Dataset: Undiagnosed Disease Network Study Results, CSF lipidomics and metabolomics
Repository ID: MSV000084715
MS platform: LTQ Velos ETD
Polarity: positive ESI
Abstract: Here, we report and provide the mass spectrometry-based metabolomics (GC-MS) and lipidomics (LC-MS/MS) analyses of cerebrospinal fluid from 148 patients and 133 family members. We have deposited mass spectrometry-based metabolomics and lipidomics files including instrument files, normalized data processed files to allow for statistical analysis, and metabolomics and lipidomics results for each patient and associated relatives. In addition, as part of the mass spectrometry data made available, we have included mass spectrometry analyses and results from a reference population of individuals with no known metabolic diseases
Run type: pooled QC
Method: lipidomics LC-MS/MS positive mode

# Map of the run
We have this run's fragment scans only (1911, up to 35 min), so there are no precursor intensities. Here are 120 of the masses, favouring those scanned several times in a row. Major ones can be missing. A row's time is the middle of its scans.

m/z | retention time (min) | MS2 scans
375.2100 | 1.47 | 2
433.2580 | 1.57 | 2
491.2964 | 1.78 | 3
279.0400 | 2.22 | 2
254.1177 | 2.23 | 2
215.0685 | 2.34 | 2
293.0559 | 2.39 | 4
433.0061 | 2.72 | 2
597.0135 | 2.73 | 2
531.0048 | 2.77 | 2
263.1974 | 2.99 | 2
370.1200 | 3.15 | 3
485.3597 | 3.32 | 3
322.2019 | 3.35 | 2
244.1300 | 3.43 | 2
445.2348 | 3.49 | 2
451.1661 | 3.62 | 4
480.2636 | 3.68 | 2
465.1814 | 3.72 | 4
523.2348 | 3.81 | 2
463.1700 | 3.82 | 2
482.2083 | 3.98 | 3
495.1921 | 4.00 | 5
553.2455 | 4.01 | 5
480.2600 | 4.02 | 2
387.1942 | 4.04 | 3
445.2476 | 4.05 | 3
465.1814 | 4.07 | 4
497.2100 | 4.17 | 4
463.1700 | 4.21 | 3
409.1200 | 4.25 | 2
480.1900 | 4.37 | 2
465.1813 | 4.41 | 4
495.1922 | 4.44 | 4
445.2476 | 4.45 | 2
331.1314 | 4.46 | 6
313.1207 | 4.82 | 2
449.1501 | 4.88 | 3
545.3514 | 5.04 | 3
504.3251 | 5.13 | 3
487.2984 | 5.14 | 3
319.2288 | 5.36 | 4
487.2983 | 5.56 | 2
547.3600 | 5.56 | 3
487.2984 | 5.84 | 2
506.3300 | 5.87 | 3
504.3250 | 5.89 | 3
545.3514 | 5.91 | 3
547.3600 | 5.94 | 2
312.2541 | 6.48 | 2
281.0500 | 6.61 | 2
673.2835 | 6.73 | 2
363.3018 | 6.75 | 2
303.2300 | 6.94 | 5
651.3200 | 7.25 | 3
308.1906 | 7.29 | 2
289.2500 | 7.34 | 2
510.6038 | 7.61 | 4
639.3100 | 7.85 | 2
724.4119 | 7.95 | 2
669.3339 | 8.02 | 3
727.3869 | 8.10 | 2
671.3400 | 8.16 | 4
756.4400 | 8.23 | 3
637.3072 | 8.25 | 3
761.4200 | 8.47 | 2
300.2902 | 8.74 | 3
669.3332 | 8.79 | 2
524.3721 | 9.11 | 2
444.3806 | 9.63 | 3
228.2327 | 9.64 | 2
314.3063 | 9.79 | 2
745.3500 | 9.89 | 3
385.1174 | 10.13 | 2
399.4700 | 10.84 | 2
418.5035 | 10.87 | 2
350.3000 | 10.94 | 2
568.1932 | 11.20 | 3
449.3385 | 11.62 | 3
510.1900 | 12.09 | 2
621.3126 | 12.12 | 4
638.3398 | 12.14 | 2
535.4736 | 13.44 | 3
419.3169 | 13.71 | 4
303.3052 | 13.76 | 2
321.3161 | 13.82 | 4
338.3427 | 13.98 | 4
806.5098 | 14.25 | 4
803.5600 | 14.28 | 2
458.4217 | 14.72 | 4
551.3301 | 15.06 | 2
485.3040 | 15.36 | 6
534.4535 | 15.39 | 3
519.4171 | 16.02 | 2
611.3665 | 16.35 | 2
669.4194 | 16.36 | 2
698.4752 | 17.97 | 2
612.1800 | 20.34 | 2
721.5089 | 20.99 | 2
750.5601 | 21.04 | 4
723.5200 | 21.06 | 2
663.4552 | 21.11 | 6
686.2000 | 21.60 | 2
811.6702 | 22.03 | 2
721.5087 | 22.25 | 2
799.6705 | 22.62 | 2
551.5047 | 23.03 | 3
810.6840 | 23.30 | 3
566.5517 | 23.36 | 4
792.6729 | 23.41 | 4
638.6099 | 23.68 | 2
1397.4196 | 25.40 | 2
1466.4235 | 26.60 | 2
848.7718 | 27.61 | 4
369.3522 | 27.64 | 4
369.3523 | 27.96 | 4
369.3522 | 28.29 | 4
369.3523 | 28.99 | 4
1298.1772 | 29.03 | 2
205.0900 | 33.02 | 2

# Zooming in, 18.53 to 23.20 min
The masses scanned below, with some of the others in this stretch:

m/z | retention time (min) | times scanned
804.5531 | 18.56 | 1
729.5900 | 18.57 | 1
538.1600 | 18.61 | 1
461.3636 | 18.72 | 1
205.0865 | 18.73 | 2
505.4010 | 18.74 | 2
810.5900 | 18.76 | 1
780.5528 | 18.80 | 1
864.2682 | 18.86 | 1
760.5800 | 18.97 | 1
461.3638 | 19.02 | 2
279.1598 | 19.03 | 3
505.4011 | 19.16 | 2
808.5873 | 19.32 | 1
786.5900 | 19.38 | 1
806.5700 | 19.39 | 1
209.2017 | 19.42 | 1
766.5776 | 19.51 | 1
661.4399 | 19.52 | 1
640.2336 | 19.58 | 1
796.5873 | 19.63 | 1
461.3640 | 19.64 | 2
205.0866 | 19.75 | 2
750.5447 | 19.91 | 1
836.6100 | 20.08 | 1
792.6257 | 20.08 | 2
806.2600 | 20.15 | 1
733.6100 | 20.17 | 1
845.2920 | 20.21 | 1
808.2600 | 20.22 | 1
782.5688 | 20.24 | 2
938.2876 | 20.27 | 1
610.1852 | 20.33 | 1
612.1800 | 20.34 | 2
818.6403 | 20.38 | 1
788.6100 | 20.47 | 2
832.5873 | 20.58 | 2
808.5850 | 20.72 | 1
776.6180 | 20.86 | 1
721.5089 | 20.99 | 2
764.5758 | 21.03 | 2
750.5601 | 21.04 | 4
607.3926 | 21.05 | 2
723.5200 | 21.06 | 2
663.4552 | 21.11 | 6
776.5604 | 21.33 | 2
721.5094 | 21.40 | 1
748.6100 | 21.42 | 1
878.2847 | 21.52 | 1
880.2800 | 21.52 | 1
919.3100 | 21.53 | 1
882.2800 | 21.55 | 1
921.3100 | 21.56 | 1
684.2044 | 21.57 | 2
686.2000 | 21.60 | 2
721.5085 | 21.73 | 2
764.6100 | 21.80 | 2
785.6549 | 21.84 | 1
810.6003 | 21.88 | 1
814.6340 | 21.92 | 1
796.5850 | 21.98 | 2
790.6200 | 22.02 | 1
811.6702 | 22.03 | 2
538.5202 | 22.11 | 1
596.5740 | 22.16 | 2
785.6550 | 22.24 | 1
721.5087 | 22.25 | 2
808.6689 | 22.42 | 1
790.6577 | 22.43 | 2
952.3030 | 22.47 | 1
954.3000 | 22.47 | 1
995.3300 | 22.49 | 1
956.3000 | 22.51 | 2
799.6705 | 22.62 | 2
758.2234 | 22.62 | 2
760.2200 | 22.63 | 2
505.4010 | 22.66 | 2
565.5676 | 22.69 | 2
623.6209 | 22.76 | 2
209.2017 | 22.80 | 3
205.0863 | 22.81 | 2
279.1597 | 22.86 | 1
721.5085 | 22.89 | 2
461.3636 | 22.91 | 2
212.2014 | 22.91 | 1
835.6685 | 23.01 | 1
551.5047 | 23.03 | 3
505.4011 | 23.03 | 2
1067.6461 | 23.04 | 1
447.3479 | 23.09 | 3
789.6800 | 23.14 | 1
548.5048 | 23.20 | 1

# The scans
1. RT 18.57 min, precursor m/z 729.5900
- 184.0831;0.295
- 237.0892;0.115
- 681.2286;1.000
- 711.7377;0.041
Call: Tentative composition C41H82N2O6P+. A better scan would help confirm this. Some main peaks are unassigned, so the spectrum may be mixed.

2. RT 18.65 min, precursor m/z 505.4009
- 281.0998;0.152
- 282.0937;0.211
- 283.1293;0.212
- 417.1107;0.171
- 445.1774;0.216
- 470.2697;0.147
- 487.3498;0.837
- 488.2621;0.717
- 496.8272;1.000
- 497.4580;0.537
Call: Tentative composition C30H53N2O4+. A better scan would help confirm this. Some main peaks are unassigned, so the spectrum may be mixed.

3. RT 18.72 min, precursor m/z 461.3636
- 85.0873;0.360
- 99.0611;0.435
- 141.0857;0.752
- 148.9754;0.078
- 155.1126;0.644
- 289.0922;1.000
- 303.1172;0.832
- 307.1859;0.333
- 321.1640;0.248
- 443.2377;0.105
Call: The ion is C29H49O4+. A better scan would help confirm this. Some main peaks are unassigned, so the spectrum may be mixed.

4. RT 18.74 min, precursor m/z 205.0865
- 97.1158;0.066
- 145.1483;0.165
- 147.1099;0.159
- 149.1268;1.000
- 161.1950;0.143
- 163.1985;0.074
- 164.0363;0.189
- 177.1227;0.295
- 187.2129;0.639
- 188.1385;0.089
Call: Tentative composition C12H13O3+. A better scan would help confirm this. Some main peaks are unassigned, so the spectrum may be mixed.

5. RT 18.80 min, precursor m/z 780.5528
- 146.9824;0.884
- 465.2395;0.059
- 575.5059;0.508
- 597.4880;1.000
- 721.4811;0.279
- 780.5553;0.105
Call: Assigned ions: 721.4811 C39H71NaO8P+, 575.5059 C37H67O4+, 465.2395 C23H39NaO6P+, 146.9824 C2H5NaO4P+. Likely formula C42H80NO8P ([M+Na]+, ion C42H80NNaO8P+). Confidence 0.83. Class: Glycerophospholipids.

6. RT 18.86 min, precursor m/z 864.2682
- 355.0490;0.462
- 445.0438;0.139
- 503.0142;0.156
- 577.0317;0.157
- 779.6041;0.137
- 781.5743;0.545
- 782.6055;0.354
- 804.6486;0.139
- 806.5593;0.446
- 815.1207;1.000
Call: Likely siloxane background ion. A better scan would help confirm this. Confidence 0.93.

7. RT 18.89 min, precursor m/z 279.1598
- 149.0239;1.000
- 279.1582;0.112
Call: Likely formula C16H22O4 ([M+H]+, ion C16H23O4+). Confidence 0.88. Class: Benzene and substituted derivatives.
Chance of each structure for C16H22O4 [M+H]+: Diisobutyl phthalate, CC(C)COC(=O)c1ccccc1C(=O)OCC(C)C: 0.21; Dibutyl phthalate, CCCCOC(=O)c1ccccc1C(=O)OCCCC: 0.06; Octyl hydrogen phthalate, CCCCCCCCOC(=O)c1ccccc1C(=O)O: 0.06; something else: 0.67

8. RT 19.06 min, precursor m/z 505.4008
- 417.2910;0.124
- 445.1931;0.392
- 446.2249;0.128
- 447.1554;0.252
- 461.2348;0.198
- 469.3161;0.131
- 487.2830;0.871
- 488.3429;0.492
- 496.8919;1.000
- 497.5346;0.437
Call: Tentative composition C30H53N2O4+. A better scan would help confirm this. Some main peaks are unassigned, so the spectrum may be mixed.

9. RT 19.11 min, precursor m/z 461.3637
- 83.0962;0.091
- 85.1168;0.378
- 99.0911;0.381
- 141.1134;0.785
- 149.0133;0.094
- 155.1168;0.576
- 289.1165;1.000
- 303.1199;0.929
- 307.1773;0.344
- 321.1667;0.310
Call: The ion is C29H49O4+. A better scan would help confirm this. Some main peaks are unassigned, so the spectrum may be mixed.

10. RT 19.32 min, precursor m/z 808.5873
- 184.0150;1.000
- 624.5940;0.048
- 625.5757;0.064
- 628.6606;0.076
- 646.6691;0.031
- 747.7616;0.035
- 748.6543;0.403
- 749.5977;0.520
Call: Tentative composition C46H83NO8P+.

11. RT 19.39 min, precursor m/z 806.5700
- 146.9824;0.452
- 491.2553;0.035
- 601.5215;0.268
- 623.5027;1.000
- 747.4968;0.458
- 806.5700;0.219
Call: Tentative composition C44H82NNaO8P+. Confidence 0.73. Class: Glycerophospholipids. A better scan would help confirm this.

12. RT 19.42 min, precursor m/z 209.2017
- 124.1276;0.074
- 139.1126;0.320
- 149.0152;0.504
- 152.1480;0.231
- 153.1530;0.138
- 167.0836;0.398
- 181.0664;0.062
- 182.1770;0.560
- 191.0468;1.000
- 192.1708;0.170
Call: The ion is C13H25N2+. A better scan would help confirm this.

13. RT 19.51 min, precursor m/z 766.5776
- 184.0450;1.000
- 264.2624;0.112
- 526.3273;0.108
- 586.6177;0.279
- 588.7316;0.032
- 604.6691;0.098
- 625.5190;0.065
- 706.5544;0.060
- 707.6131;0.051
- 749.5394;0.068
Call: Tentative composition C44H81NO7P+. A better scan would help confirm this.

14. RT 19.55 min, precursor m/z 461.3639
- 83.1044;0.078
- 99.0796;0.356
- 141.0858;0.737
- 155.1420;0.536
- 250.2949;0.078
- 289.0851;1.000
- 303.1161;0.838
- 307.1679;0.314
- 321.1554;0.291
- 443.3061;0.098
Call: Tentative composition C29H49O4+. A better scan would help confirm this. Some main peaks are unassigned, so the spectrum may be mixed.

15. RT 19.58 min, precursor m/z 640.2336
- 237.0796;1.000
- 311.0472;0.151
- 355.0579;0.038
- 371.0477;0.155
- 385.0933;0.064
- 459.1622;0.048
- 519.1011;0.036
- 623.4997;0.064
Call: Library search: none. Candidate ion formulas, none certain: C32H38N3O9S+, score 0.09.

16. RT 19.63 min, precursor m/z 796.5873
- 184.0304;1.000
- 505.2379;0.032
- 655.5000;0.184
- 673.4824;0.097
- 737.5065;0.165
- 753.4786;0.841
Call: Tentative composition C45H83NO8P+. A better scan would help confirm this.

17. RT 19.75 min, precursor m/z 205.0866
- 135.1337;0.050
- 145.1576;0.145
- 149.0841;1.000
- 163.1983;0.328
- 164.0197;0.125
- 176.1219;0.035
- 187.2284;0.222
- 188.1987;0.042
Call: Tentative composition C12H13O3+. A better scan would help confirm this. Some main peaks are unassigned, so the spectrum may be mixed.

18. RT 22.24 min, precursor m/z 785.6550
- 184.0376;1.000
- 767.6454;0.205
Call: Peaks explained: 767.6454 C45H88N2O5P+, 184.0376 C4H11NO5P+. The ion is C45H90N2O6P+. Confidence 0.92.

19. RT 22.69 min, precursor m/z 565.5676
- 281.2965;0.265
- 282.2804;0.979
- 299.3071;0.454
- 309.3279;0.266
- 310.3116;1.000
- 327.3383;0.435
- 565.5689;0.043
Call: Fragments: 310.3116 C20H40NO+, 299.3071 C18H39N2O+, 282.2804 C18H36NO+. [M+H]+ of C36H72N2O2; probably N-[2-(hexadecanoylamino)ethyl]octadecanamide, CCCCCCCCCCCCCCCCCC(=O)NCCNC(=O)CCCCCCCCCCCCCCC or a near isomer. Confidence 0.73. Class: Fatty Acyls.

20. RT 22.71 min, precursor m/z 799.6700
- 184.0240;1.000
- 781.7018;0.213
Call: Tentative composition C46H92N2O6P+. A better scan would help confirm this.

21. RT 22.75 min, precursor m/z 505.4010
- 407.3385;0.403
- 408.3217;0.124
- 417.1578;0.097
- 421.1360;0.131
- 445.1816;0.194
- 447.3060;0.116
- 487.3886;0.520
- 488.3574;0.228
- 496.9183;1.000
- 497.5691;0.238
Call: Tentative composition C30H53N2O4+. A better scan would help confirm this.

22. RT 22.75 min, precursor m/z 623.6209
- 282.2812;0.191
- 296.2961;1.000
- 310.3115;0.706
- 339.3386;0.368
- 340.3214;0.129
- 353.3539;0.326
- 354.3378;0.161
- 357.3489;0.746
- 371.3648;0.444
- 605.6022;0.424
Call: Likely inorganic or metal-containing ion. A better scan would help confirm this. Confidence 0.78.

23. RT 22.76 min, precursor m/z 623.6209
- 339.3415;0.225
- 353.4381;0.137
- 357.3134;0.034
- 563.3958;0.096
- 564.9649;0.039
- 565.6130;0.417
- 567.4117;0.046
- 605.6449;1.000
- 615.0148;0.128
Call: Likely inorganic or metal-containing ion. A better scan would help confirm this. Confidence 0.78.

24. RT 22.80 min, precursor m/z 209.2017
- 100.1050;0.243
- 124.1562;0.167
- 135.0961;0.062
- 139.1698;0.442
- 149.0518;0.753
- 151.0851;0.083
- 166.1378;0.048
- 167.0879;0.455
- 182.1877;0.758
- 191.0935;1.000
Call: The ion is C13H25N2+. A better scan would help confirm this.

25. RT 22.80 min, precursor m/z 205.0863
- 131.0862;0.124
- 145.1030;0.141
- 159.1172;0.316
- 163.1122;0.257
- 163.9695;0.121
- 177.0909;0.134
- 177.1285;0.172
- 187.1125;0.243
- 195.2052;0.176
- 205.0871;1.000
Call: Tentative composition C12H13O3+. A better scan would help confirm this.

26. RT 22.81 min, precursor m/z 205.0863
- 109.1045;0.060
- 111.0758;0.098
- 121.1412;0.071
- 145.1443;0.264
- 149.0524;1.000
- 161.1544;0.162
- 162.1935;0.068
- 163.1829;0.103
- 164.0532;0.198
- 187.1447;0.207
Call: Tentative composition C12H13O3+. A better scan would help confirm this. Some main peaks are unassigned, so the spectrum may be mixed.

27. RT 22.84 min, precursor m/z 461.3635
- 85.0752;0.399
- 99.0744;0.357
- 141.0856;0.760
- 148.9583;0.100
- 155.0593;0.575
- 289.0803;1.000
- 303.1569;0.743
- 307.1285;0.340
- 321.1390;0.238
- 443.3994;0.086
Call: The ion is C29H49O4+. A better scan would help confirm this. Some main peaks are unassigned, so the spectrum may be mixed.

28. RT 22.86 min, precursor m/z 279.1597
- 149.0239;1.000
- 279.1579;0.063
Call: Likely formula C16H22O4 ([M+H]+, ion C16H23O4+). Confidence 0.79. Class: Benzene and substituted derivatives.

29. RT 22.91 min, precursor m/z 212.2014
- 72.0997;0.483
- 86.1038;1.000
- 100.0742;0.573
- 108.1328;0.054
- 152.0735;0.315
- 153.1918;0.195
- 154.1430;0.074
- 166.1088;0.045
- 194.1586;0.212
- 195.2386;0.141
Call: Tentative composition C13H26NO+.

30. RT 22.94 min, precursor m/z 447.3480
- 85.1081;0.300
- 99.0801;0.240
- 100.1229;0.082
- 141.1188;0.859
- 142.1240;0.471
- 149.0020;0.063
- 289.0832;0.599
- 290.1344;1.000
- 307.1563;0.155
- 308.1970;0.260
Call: Tentative composition C28H47O4+. Some main peaks are unassigned, so the spectrum may be mixed.

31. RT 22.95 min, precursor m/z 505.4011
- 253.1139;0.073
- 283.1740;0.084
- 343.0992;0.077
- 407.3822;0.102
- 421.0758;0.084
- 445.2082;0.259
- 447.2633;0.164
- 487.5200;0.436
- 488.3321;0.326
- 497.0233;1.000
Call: Tentative composition C30H53N2O4+. A better scan would help confirm this.

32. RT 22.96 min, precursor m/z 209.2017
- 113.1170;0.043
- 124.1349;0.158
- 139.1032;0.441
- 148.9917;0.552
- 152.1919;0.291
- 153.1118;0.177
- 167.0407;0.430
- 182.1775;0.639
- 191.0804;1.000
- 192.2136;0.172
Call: The ion is C13H25N2+. A better scan would help confirm this.

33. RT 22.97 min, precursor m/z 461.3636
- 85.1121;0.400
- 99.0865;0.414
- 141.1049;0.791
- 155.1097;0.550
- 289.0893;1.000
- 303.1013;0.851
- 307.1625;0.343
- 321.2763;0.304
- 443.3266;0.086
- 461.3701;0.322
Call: The ion is C29H49O4+. A better scan would help confirm this. Some main peaks are unassigned, so the spectrum may be mixed.

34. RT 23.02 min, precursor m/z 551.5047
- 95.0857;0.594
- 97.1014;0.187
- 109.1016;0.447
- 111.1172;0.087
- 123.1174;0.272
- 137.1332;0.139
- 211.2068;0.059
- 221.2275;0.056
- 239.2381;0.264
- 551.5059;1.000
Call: Fragment formulas: 109.1016 C8H13+, 95.0857 C7H11+. The ion is C35H67O4+. Confidence 1.00. Class: Glycerolipids.

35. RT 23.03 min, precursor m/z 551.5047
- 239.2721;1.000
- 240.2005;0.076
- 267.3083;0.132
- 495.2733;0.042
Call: The ion is C35H67O4+. A better scan would help confirm this.

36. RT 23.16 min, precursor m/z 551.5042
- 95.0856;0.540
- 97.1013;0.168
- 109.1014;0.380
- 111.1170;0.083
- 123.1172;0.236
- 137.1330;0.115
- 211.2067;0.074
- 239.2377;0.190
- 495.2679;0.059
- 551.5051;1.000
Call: Assigned ions: 109.1014 C8H13+, 95.0856 C7H11+. The ion is C35H67O4+. Confidence 1.00. Class: Glycerolipids.

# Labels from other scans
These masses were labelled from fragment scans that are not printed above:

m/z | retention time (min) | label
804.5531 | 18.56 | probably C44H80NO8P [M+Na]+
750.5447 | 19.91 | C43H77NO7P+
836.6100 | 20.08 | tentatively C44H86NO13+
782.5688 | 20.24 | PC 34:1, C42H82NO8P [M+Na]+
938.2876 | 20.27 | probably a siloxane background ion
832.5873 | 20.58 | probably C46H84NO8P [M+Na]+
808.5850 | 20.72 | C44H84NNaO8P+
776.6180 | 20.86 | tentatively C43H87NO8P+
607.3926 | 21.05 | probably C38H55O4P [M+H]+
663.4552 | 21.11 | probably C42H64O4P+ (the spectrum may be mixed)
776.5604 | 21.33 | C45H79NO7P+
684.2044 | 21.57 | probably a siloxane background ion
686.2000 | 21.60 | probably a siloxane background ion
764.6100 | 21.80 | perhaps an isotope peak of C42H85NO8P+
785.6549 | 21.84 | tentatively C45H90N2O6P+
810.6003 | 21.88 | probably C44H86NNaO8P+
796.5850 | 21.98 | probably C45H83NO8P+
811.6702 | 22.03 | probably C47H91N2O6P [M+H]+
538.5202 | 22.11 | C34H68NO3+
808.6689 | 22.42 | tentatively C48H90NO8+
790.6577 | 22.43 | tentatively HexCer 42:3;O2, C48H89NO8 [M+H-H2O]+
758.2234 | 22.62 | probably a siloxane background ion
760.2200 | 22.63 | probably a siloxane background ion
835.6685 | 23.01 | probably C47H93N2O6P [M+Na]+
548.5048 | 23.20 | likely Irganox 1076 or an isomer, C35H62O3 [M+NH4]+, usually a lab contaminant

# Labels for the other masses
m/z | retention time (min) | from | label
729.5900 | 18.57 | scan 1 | tentatively C41H82N2O6P+ (the spectrum may be mixed)
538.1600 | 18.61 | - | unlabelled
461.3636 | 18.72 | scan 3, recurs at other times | probably C29H49O4+ (the spectrum may be mixed) (perhaps background, or a peak's tail)
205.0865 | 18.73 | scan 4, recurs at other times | tentatively C12H13O3+ (the spectrum may be mixed) (perhaps background, or a peak's tail)
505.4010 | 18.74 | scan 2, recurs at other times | tentatively C30H53N2O4+ (the spectrum may be mixed) (perhaps background, or a peak's tail)
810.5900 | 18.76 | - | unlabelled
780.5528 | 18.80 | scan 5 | probably C42H80NO8P [M+Na]+
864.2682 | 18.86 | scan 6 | probably a siloxane background ion
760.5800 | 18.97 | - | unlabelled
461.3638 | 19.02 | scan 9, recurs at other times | probably C29H49O4+ (the spectrum may be mixed) (perhaps background, or a peak's tail)
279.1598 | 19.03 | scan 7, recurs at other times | probably C16H22O4 [M+H]+ (perhaps background, or a peak's tail)
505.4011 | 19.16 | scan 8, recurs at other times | tentatively C30H53N2O4+ (the spectrum may be mixed) (perhaps background, or a peak's tail)
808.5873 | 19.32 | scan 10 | tentatively C46H83NO8P+
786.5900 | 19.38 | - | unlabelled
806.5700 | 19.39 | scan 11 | tentatively C44H82NNaO8P+
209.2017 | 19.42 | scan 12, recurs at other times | probably C13H25N2+ (perhaps background, or a peak's tail)
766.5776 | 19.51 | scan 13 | tentatively C44H81NO7P+
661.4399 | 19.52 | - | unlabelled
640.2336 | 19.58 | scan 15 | unlabelled
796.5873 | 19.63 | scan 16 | tentatively C45H83NO8P+
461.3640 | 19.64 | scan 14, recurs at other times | tentatively C29H49O4+ (the spectrum may be mixed) (perhaps background, or a peak's tail)
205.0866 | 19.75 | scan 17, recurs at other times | tentatively C12H13O3+ (the spectrum may be mixed) (perhaps background, or a peak's tail)
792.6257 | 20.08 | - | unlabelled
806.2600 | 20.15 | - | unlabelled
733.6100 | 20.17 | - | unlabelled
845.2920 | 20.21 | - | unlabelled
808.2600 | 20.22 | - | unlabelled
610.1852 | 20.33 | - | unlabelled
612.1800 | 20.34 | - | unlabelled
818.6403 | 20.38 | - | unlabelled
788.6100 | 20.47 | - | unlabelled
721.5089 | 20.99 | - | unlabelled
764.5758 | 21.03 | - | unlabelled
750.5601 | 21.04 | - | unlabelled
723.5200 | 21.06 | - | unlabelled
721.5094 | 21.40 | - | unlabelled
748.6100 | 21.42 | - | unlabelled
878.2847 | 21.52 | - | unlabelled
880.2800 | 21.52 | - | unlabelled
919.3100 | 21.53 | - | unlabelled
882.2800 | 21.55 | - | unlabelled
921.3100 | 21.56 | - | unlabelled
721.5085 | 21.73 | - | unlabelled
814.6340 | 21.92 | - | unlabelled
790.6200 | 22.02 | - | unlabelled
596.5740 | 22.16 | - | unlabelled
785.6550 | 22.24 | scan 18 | C45H90N2O6P+
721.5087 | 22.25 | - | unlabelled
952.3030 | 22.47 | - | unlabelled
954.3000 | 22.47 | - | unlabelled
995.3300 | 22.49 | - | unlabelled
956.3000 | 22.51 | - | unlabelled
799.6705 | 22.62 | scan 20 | tentatively C46H92N2O6P+
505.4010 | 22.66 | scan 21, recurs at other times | tentatively C30H53N2O4+ (perhaps background, or a peak's tail)
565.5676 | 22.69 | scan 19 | likely N-[2-(hexadecanoylamino)ethyl]octadecanamide or an isomer, C36H72N2O2 [M+H]+, usually a lab contaminant
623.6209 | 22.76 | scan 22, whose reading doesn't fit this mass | unlabelled
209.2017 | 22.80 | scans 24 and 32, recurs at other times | probably C13H25N2+ (perhaps background, or a peak's tail)
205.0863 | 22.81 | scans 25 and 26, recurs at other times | tentatively C12H13O3+ (perhaps background, or a peak's tail)
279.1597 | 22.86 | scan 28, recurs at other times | probably C16H22O4 [M+H]+ (perhaps background, or a peak's tail)
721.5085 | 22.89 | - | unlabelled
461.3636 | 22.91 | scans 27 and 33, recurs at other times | probably C29H49O4+ (the spectrum may be mixed) (perhaps background, or a peak's tail)
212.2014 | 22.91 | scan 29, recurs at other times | tentatively C13H26NO+ (perhaps background, or a peak's tail)
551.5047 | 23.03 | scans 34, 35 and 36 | C35H67O4+
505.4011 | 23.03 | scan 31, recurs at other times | tentatively C30H53N2O4+ (perhaps background, or a peak's tail)
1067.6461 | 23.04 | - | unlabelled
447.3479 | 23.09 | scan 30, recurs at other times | tentatively C28H47O4+ (the spectrum may be mixed) (perhaps background, or a peak's tail)
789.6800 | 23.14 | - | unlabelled